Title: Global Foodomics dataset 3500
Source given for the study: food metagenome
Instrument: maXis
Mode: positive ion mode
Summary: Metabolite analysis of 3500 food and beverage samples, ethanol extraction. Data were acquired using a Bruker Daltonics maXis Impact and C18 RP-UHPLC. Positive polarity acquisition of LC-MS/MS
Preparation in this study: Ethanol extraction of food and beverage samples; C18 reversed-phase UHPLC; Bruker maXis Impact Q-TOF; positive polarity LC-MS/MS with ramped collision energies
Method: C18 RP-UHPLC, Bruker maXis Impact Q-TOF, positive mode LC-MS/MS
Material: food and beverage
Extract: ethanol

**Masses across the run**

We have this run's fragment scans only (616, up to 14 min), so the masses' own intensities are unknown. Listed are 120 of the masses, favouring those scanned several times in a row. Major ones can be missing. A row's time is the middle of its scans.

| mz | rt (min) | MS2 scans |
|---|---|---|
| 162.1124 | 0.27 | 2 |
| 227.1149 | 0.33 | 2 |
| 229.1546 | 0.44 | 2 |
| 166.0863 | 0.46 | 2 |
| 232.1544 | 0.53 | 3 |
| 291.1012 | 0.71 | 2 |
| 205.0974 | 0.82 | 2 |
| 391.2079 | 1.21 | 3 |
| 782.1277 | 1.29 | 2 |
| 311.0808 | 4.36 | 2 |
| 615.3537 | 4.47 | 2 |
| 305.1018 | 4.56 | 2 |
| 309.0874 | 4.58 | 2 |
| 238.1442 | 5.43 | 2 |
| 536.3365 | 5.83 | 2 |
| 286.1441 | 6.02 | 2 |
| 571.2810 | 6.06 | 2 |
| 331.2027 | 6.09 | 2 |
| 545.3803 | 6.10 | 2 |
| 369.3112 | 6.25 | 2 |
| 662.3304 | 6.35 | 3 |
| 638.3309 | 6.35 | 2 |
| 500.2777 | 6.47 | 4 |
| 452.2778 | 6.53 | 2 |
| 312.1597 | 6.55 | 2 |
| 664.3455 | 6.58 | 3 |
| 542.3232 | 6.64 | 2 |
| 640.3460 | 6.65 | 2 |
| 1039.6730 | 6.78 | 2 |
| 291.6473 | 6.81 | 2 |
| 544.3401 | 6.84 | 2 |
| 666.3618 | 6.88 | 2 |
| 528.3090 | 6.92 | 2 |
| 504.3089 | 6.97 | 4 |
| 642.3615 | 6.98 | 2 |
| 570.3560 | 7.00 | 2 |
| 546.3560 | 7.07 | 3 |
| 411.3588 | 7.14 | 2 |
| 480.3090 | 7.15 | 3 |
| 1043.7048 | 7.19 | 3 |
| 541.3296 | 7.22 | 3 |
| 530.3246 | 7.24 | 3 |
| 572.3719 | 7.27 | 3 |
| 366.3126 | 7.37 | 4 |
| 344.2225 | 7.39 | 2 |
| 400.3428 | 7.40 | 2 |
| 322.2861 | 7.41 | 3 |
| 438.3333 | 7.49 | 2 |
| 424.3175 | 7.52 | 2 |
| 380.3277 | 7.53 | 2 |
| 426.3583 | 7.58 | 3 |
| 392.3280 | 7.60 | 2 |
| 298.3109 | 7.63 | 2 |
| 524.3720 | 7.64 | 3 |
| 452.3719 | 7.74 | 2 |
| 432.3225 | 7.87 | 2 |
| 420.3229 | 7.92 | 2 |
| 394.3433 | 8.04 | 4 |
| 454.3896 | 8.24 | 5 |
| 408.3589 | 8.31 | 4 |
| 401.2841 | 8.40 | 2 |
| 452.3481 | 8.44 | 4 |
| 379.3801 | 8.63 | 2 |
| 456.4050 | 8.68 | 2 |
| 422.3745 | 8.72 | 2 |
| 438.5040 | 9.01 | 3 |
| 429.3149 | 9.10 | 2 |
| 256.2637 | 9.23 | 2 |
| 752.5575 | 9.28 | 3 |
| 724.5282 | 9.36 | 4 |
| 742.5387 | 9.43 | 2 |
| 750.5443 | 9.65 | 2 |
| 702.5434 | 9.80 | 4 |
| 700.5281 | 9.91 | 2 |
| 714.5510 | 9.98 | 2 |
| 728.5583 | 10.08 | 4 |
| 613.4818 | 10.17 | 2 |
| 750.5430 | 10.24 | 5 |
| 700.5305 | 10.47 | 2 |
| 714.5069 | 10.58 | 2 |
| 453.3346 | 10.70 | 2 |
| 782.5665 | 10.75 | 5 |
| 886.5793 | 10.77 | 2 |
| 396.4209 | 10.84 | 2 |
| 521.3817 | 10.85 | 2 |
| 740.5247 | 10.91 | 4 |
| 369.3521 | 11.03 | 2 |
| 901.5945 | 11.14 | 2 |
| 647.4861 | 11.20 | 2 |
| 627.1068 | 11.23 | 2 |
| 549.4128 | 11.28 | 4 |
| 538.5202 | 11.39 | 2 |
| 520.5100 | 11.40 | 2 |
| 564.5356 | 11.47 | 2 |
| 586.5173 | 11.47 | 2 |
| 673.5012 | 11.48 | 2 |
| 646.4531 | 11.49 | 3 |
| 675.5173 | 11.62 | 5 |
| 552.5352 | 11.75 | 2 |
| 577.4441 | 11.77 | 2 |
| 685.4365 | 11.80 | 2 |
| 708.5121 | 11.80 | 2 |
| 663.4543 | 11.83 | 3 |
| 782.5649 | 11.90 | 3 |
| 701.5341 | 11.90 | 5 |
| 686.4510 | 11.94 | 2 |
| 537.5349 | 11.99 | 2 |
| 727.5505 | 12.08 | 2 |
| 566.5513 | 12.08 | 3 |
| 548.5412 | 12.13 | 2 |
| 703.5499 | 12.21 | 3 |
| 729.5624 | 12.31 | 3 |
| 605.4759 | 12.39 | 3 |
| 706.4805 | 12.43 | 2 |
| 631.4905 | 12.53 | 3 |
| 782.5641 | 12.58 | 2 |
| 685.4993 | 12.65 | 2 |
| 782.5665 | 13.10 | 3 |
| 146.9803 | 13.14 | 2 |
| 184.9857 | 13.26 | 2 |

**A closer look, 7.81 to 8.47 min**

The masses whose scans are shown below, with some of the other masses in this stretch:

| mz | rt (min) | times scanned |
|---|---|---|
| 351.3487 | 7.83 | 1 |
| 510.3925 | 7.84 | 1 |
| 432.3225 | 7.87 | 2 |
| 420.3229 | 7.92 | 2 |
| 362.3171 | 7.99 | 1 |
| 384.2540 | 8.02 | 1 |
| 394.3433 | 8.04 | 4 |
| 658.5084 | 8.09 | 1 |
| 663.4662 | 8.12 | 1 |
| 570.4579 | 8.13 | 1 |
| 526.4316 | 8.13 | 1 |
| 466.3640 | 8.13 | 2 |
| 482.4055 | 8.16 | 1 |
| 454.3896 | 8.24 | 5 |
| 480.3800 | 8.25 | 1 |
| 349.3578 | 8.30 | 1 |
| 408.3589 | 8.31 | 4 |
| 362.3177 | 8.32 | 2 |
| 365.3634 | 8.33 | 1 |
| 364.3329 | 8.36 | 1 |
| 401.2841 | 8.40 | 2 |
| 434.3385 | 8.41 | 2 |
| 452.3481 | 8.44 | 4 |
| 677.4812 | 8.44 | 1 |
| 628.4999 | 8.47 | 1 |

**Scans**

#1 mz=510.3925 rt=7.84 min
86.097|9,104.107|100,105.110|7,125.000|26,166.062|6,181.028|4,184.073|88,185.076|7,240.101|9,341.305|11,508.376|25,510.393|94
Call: [M+H]+ of C26H56NO6P. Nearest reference: LPC O-18:0; the fit is partial. Branching and the place of the chain on the backbone are not determined. Belongs to ether lysophosphatidylcholine.
Peak assignments:
- m/z 104.107 C5H14NO+
- m/z 125.000 C2H6O4P+
- m/z 184.073 C5H15NO4P+
- m/z 240.101 C8H19NO5P+
- m/z 510.393 C26H57NO6P+ precursor

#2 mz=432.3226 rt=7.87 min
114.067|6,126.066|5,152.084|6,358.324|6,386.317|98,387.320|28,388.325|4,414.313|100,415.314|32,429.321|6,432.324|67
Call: Best ion formula, uncertain: C25H42N3O3+. Confidence 0.77.
Peak assignments:
- m/z 114.067 C4H8N3O+
- m/z 126.066 C5H8N3O+
- m/z 386.317 C24H40N3O+
- m/z 414.313 C25H40N3O2+

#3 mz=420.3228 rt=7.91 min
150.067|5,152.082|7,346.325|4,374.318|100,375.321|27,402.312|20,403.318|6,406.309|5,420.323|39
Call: Likely formula C24H41N3O3 ([M+H]+, ion C24H42N3O3+). Confidence 0.87.
Peak assignments:
- m/z 152.082 C7H10N3O+
- m/z 374.318 C23H40N3O+
- m/z 402.312 C24H40N3O2+
- m/z 420.323 C24H42N3O3+ precursor

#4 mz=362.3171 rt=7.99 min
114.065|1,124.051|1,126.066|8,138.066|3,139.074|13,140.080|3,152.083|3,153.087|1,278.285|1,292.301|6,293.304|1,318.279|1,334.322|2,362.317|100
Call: The ion is best explained as C22H40N3O+.
Peak assignments:
- m/z 124.051 C5H6N3O+
- m/z 126.066 C5H8N3O+
- m/z 138.066 C6H8N3O+
- m/z 139.074 C6H9N3O+•
- m/z 152.083 C7H10N3O+
- m/z 278.285 C19H36N+
- m/z 292.301 C20H38N+
- m/z 318.279 C21H36NO+
- m/z 334.322 C21H40N3+
- m/z 362.317 C22H40N3O+ precursor

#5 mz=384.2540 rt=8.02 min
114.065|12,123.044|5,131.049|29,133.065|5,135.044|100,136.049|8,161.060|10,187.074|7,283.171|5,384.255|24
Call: [M+H]+ of guineensine (C24H33NO3); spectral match. CC(C)CNC(=O)C=CC=CCCCCCCC=Cc1ccc2c(c1)OCO2 Chain isomers are possible. Belongs to Organoheterocyclic compounds > Benzodioxoles.
Peak assignments:
- m/z 123.044 C7H7O2+
- m/z 131.049 C9H7O+
- m/z 133.065 C9H9O+
- m/z 135.044 C8H7O2+
- m/z 161.060 C10H9O2+
- m/z 384.255 C24H34NO3+ precursor

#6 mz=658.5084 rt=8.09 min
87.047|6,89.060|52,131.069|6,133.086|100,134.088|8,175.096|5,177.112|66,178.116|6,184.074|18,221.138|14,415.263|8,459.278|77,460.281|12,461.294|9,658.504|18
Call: Likely formula C33H68O11 ([M+NH4]+, ion C33H72NO11+). Confidence 0.91. Likely class: Organooxygen compounds.
Candidates for C33H68O11 [M+NH4]+, with the chance of each:
- CCCCCCCCCCCC(C)OCCOCCOCCOCCOCCOCCOCCOCCOCCOCCO (13%)
- C13-Alcohol-10-ethoxylate, CCCCCCCCCCCCCOCCOCCOCCOCCOCCOCCOCCOCCOCCOCCO (11%)
- other (76%)
Peak assignments:
- m/z 89.060 C4H9O2+
- m/z 133.086 C6H13O3+
- m/z 175.096 C8H15O4+
- m/z 177.112 C8H17O4+
- m/z 221.138 C10H21O5+
- m/z 658.504 C33H72NO11+ precursor

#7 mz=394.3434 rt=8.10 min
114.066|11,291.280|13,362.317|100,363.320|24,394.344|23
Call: Mass differences fit CH4O to 362.317. Tentative formulas, best first: C23H44N3O2+, score 0.53. Top candidate: [M+H]+ of C23H43N3O2. Under C23H44N3O2+: fragment formulas: 362.317 C22H40N3O+, 291.280 C19H35N2+, 114.066 C4H8N3O+. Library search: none.

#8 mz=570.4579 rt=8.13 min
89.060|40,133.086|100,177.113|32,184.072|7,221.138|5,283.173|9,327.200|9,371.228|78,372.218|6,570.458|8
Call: Likely formula C29H60O9 ([M+NH4]+, ion C29H64NO9+). Confidence 0.93.
Candidates for C29H60O9 [M+NH4]+, with the chance of each:
- CCCCCCCCCCCC(C)OCCOCCOCCOCCOCCOCCOCCOCCO (23%)
- CCCCCCCCCCCCCOCCOCCOCCOCCOCCOCCOCCOCCO (6%)
- CCCCCCC(CCCCCC)OCCOCCOCCOCCOCCOCCOCCOCCO (in silico) (3%)
- other (68%)
Peak assignments:
- m/z 89.060 C4H9O2+
- m/z 133.086 C6H13O3+
- m/z 177.113 C8H17O4+
- m/z 371.228 C16H35O9+
- m/z 570.458 C29H64NO9+ precursor

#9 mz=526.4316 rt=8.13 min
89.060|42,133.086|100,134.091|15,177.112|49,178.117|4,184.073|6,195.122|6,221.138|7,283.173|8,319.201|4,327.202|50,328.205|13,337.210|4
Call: Likely formula C27H56O8 ([M+NH4]+, ion C27H60NO8+). Confidence 0.96. Likely class: Organooxygen compounds.
Candidates for C27H56O8 [M+NH4]+, with the chance of each:
- CCCCCCCCCCCCCOCCOCCOCCOCCOCCOCCOCCO (19%)
- CCCCCCCCCCCC(C)OCCOCCOCCOCCOCCOCCOCCO (in silico) (10%)
- other (71%)
Peak assignments:
- m/z 327.202 C14H31O8+

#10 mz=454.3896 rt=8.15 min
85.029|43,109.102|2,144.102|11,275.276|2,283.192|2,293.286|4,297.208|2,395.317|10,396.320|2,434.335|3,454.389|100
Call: Level 3: CAR 20:1 | C27H51NO4 | [M+H]+.
Peak assignments:
- m/z 85.029 C4H5O2+
- m/z 144.102 C7H14NO2+
- m/z 283.192 C16H27O4+
- m/z 395.317 C24H43O4+
- m/z 454.389 C27H52NO4+ precursor

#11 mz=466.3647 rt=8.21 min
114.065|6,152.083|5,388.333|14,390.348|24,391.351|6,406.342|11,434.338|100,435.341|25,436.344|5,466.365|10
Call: Mass differences fit CH4O to 434.338. Tentative formulas, best first: C26H48N3O4+, score 0.76. Top candidate: [M+H]+ of C26H47N3O4. Under C26H48N3O4+: fragments: 434.338 C25H44N3O3+, 406.342 C24H44N3O2+, 390.348 C24H44N3O+, 388.333 C24H42N3O+, 152.083 C7H10N3O+, 114.065 C4H8N3O+. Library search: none.

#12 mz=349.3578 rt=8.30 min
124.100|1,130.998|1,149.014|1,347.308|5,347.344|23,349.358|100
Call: Best ion formula, uncertain: C23H45N2+.

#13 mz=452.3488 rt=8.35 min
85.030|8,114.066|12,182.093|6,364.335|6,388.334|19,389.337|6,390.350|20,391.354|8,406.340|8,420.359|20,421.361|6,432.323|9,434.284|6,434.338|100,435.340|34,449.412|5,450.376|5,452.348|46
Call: Likely formula C25H45N3O4 ([M+H]+, ion C25H46N3O4+). Confidence 0.74.
Peak assignments:
- m/z 114.066 C4H8N3O+
- m/z 182.093 C8H12N3O2+
- m/z 388.334 C24H42N3O+
- m/z 434.338 C25H44N3O3+
- m/z 452.348 C25H46N3O4+ precursor

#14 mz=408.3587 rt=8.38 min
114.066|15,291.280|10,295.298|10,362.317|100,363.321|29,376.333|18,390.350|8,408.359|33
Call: Best ion formula, uncertain: C24H46N3O2+. A better scan would help confirm this. Confidence 0.67.
Peak assignments:
- m/z 114.066 C4H8N3O+
- m/z 291.280 C19H35N2+
- m/z 362.317 C22H40N3O+
- m/z 376.333 C23H42N3O+
- m/z 390.350 C24H44N3O+

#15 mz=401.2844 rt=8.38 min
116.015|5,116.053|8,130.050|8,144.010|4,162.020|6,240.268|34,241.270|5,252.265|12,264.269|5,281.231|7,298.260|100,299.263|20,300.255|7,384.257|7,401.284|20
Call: Likely formula C21H40N2O3S ([M+H]+, ion C21H41N2O3S+).

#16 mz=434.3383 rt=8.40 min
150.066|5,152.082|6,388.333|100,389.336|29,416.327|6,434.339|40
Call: Elutes with scan 13, and together they fit one molecule, C25H45N3O4, as [M+H]+ there and [M+H-H2O]+ here. So this ion is probably C25H44N3O3+.
Peak assignments:
- m/z 150.066 C7H8N3O+
- m/z 152.082 C7H10N3O+
- m/z 388.333 C24H42N3O+
- m/z 416.327 C25H42N3O2+
- m/z 434.339 C25H44N3O3+ precursor

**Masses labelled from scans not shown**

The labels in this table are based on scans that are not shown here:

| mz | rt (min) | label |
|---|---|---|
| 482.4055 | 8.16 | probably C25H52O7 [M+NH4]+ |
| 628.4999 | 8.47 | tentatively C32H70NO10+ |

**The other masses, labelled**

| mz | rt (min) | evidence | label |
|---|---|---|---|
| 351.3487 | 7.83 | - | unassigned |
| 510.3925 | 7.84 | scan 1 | tentatively LPC O-18:0 or an isomer, C26H56NO6P [M+H]+ |
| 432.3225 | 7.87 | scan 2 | tentatively C25H42N3O3+ |
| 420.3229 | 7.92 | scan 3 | probably C24H41N3O3 [M+H]+ |
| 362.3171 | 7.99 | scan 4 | C22H40N3O+ |
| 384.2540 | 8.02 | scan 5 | putatively guineensine or an isomer, C24H33NO3 [M+H]+ |
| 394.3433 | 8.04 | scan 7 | unassigned |
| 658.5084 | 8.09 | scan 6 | probably C33H68O11 [M+NH4]+ |
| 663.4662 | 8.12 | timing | probably [M+Na]+ of the molecule that gives 658.5084 (C33H68O11) |
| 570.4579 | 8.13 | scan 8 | probably C29H60O9 [M+NH4]+ |
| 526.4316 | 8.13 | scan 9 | probably C27H56O8 [M+NH4]+ |
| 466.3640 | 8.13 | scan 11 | unassigned |
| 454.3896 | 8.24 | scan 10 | CAR 20:1, C27H51NO4 [M+H]+ |
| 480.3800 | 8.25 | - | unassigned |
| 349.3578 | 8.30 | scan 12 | tentatively C23H45N2+ |
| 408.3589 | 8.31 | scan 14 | tentatively C24H46N3O2+ |
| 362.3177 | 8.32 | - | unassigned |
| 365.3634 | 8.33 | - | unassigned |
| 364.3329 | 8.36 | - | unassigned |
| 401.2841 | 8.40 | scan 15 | probably C21H40N2O3S [M+H]+ |
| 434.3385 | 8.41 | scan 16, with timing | probably [M+H-H2O]+ of the molecule that gives 452.3481 (C25H45N3O4) |
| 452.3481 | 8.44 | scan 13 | probably C25H45N3O4 [M+H]+ |
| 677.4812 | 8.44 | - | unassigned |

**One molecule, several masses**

- At 8.09 min, 2 masses probably come from one molecule, C33H68O11: 658.5084 [M+NH4]+ and 663.4662 [M+Na]+.
- At 8.44 min, 2 masses probably come from one molecule, C25H45N3O4: 452.3481 [M+H]+ and 434.3385 [M+H-H2O]+.